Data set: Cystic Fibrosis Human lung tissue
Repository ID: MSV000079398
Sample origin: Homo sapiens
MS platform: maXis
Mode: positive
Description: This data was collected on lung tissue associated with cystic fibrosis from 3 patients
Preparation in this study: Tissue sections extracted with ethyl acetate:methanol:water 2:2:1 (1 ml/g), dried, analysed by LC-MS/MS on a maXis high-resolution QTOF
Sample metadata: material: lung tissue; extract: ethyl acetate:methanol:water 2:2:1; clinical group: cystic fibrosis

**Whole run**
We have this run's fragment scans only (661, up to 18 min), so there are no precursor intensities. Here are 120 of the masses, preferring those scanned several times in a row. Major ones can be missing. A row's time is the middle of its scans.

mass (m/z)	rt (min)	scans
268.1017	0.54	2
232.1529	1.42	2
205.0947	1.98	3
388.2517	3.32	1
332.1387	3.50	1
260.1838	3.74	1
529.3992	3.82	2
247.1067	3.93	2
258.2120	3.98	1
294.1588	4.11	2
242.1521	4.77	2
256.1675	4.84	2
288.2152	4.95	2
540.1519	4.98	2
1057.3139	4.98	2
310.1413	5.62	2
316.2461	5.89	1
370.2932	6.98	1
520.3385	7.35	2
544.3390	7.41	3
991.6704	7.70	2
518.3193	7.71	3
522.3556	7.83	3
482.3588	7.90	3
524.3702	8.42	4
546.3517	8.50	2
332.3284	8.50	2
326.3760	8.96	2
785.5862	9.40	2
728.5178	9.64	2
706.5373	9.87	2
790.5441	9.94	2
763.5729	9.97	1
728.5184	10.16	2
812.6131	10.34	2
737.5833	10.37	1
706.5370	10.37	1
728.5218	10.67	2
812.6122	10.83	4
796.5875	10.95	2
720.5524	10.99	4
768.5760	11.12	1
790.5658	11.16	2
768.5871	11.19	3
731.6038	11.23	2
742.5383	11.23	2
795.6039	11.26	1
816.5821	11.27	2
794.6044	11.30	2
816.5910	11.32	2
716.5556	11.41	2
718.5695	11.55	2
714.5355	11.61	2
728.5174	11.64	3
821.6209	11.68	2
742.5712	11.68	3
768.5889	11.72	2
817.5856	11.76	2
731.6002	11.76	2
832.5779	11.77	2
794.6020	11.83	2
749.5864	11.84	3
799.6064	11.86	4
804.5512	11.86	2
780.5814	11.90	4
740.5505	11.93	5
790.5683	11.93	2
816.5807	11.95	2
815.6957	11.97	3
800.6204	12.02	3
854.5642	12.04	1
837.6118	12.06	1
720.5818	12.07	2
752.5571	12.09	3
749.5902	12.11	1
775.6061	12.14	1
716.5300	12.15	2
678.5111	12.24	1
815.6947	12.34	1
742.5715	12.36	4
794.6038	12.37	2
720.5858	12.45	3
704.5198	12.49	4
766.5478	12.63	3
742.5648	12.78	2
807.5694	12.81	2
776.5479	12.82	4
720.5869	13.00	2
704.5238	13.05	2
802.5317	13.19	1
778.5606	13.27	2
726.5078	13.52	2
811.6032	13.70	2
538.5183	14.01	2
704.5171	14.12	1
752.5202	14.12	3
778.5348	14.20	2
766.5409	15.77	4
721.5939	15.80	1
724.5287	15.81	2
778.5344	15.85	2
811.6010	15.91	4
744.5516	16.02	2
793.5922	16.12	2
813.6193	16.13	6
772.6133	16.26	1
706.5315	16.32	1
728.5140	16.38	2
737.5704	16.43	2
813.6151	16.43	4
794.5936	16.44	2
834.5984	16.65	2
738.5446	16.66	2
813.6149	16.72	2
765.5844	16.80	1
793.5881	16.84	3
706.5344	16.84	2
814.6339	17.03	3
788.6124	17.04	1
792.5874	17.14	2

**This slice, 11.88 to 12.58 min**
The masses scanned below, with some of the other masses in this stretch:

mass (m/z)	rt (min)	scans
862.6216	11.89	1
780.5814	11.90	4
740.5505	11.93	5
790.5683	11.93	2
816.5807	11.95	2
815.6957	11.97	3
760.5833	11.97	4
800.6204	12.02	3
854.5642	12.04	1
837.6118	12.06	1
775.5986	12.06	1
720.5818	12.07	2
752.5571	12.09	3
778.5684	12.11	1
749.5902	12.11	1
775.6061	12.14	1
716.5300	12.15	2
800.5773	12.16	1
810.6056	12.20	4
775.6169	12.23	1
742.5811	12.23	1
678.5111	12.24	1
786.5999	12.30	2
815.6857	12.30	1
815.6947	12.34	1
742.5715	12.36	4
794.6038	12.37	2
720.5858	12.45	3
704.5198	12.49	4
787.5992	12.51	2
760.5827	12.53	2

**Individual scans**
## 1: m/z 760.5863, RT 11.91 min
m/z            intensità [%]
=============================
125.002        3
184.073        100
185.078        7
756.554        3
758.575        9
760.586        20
[M+H]+ of PC 34:1, C42H82NO8P (rule-based lipid annotation).

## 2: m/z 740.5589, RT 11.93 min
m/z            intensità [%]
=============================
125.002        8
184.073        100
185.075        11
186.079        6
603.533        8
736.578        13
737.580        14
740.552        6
Lipid: PC O-34:4 (C42H78NO7P, [M+H]+).
Peak assignments:
603.533 C39H71O4+ (C3H8NO3P lost)
740.552 precursor

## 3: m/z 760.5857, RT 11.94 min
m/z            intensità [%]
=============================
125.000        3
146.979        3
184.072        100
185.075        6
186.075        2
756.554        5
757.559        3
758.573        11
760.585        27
Ion C42H83NO8P+, likely [M+H]+ of C42H82NO8P; structure open. Estimated probability 0.96. Likely class: Glycerophospholipids.

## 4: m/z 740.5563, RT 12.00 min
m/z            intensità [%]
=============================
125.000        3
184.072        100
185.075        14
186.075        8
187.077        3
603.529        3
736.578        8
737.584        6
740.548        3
[M+H]+ of PC O-34:4, C42H78NO7P (rule-based lipid annotation).

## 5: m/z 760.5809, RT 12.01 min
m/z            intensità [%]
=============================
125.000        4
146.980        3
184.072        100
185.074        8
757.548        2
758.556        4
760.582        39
Ion C42H83NO8P+, likely [M+H]+ of C42H82NO8P; structure open. Estimated probability 0.98. Likely class: Glycerophospholipids.

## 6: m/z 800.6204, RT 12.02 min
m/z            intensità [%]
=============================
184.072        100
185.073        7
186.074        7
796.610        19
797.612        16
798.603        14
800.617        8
Ion C45H87NO8P+, likely [M+H]+ of C45H86NO8P; structure open. A better scan would help confirm this. Estimated probability 0.75.

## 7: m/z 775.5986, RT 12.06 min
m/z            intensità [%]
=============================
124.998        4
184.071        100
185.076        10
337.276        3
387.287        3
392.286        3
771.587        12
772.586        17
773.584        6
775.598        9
Tentative composition C42H84N2O8P+. A better scan would help confirm this.

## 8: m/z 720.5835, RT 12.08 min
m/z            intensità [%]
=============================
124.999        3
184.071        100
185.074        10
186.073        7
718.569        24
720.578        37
ether phosphatidylcholine; PC O-32:0; C40H82NO7P; [M+H]+.

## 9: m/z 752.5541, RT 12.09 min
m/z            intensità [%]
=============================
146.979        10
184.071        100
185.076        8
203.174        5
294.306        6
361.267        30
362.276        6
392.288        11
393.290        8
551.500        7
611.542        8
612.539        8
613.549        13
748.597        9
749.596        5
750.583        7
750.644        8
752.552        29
Ion formula C43H79NO7P+; adduct and structure open. Estimated probability 0.93. Likely class: Glycerophospholipids.
Peak assignments:
392.288 C20H43NO4P+
551.500 C35H67O4+
611.542 C41H71O3+ (C2H8NO4P lost)
752.552 precursor

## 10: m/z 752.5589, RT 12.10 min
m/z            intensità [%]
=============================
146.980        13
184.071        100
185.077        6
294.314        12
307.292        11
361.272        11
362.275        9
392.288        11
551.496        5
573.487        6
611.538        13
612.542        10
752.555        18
Ion formula C43H79NO7P+; adduct and structure open. Estimated probability 0.95. Likely class: Glycerophospholipids.
Peak assignments:
294.314 C20H40N+
361.272 C23H37O3+
392.288 C20H43NO4P+
573.487 C37H65O4+ (C6H14NO3P lost)
611.538 C41H71O3+ (C2H8NO4P lost)
612.542 C37H75NO3P+ (C6H4O4 lost)
752.555 precursor

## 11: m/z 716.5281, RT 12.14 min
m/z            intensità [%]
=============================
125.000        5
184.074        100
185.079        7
Ion C39H75NO8P+, likely [M+H]+ of C39H74NO8P; structure open. A better scan would help confirm this. Estimated probability 0.73.

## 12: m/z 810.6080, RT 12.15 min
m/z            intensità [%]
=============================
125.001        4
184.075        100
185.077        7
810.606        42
Ion C46H85NO8P+, likely [M+H]+ of C46H84NO8P; structure open. Estimated probability 0.97. Likely class: Glycerophospholipids.

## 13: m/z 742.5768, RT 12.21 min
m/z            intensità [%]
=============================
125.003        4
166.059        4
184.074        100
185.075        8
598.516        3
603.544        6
Ion C42H81NO7P+, likely [M+H]+ of C42H80NO7P; structure open. Estimated probability 0.96. Likely class: Glycerophospholipids.
Peak assignments:
603.544 C36H76O4P+ (C6H5NO3 lost)

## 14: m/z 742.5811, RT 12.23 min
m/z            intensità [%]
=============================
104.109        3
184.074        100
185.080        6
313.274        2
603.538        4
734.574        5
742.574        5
Ion C42H81NO7P+, likely [M+H]+ of C42H80NO7P; structure open. Estimated probability 0.95. Likely class: Glycerophospholipids.

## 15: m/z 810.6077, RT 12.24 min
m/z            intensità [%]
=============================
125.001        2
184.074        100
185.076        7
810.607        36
Ion C46H85NO8P+, likely [M+H]+ of C46H84NO8P; structure open. Estimated probability 0.97. Likely class: Glycerophospholipids.

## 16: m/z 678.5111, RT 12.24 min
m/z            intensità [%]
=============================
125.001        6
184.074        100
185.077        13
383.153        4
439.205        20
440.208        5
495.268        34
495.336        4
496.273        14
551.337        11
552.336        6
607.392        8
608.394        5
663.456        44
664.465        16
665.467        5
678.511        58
Likely the lipid PC 28:0 (C36H72NO8P, [M+H]+).

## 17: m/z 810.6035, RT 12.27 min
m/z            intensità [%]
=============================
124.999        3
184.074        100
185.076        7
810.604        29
Ion C46H85NO8P+, likely [M+H]+ of C46H84NO8P; structure open. Estimated probability 0.97. Likely class: Glycerophospholipids.

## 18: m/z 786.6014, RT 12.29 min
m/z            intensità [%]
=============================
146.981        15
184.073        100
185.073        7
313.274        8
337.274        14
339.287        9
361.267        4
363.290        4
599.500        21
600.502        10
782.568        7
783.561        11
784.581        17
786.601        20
Ion formula C44H85NO8P+; adduct and structure open. Estimated probability 1.00. Likely class: Glycerophospholipids.
Peak assignments:
313.274 C19H37O3+
337.274 C21H37O3+
339.287 C21H39O3+
786.601 precursor

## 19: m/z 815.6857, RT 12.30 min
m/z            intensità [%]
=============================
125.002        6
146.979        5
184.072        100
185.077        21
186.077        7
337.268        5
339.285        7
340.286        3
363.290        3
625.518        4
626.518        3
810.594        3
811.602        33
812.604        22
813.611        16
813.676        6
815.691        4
Tentatively the lipid SM 42:2;O2 (C47H93N2O6P, [M+H]+). What was isolated is the M+2 isotope of that ion. Estimated probability 0.61.

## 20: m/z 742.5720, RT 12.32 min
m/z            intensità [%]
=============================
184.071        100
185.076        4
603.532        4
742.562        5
Ion formula C40H82NNaO7P+; adduct and structure open. Estimated probability 0.97. Likely class: Glycerophospholipids. Another ion of the same compound would help confirm this.

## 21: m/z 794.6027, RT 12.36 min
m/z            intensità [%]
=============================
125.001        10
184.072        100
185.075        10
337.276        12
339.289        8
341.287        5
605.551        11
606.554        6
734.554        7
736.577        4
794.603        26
Level 3: PC O-38:5 | C46H84NO7P | [M+H]+. Only the total of carbons and double bonds is known.
Peak assignments:
339.289 C21H39O3+
605.551 C39H73O4+ (C7H12NO3P lost)
734.554 C43H77NO6P+ (C3H8O lost)
794.603 precursor

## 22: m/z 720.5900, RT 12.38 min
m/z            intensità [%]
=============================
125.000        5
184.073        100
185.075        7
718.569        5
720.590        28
[M+H]+ of PC O-32:0, C40H82NO7P (rule-based lipid annotation).

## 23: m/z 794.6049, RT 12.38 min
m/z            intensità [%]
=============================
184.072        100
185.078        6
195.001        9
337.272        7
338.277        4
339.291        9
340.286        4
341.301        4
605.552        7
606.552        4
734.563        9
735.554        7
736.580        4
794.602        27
[M+H]+ of PC O-38:5, C46H84NO7P (rule-based lipid annotation).
Peak assignments:
337.272 C21H37O3+
605.552 C39H73O4+ (C7H12NO3P lost)
794.602 precursor

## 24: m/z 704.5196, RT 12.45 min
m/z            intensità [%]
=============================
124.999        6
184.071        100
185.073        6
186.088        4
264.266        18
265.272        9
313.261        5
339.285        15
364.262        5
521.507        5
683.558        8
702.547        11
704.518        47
Level 3: PC 30:1 | C38H74NO8P | [M+H]+.
Peak assignments:
186.088 C5H17NO4P+
264.266 C18H34N+
339.285 C21H39O3+
704.518 precursor

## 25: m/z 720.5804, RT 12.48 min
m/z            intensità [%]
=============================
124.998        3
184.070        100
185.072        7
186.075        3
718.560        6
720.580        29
Tentative composition C40H83NO7P+. A better scan would help confirm this.

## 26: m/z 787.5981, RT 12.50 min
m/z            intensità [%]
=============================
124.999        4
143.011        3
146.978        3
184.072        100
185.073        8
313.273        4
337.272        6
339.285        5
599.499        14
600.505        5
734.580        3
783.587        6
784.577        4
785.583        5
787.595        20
Tentative composition C44H85NO8P+. What was isolated is the M+1 isotope of that ion. Estimated probability 0.58.

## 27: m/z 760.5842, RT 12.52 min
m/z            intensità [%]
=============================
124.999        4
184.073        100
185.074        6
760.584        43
Ion C42H83NO8P+, likely [M+H]+ of C42H82NO8P; structure open. Estimated probability 0.98. Likely class: Glycerophospholipids.

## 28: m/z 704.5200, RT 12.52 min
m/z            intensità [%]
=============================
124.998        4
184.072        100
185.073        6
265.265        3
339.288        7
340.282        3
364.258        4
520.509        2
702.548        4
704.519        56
PC 30:1, C38H74NO8P, [M+H]+; phosphatidylcholine by its class-specific fragments.
Peak assignments:
339.288 C21H39O3+
704.519 precursor

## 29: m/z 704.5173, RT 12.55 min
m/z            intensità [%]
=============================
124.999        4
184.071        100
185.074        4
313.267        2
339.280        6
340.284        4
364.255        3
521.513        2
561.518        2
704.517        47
Fragments are those of a phosphatidylcholine. Mass fits PC 30:1, C38H74NO8P, as [M+H]+.

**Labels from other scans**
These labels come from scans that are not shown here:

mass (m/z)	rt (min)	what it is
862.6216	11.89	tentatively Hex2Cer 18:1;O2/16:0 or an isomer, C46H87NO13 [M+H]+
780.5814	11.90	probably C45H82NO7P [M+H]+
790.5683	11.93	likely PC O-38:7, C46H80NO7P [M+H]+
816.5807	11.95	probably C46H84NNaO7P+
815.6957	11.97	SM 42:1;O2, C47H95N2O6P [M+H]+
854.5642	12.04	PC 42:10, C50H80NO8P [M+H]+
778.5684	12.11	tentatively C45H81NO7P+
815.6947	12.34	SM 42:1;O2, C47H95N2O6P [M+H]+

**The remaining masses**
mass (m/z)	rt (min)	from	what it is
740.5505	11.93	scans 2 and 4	PC O-34:4, C42H78NO7P [M+H]+
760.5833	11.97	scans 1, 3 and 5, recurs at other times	PC 34:1, C42H82NO8P [M+H]+ (perhaps background, or a peak's tail)
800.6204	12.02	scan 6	probably C45H86NO8P [M+H]+
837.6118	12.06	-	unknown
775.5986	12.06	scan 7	tentatively C42H84N2O8P+
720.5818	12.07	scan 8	PC O-32:0, C40H82NO7P [M+H]+
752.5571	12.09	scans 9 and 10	C43H79NO7P+
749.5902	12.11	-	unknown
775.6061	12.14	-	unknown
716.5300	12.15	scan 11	probably C39H74NO8P [M+H]+
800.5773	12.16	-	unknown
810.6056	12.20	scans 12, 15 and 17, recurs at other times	probably C46H84NO8P [M+H]+ (perhaps background, or a peak's tail)
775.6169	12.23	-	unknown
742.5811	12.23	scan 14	probably C42H80NO7P [M+H]+
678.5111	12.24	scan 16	likely PC 28:0, C36H72NO8P [M+H]+
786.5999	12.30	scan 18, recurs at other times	C44H85NO8P+ (perhaps background, or a peak's tail)
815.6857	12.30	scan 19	perhaps an isotope peak of C47H94N2O6P+
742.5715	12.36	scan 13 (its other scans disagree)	probably C42H80NO7P [M+H]+
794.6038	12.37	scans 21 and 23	PC O-38:5, C46H84NO7P [M+H]+
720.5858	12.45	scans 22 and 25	PC O-32:0, C40H82NO7P [M+H]+
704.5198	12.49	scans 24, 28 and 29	PC 30:1, C38H74NO8P [M+H]+
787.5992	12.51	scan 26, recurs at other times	perhaps an isotope peak of C44H85NO8P+ (perhaps background, or a peak's tail)
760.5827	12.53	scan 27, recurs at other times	probably C42H82NO8P [M+H]+ (perhaps background, or a peak's tail)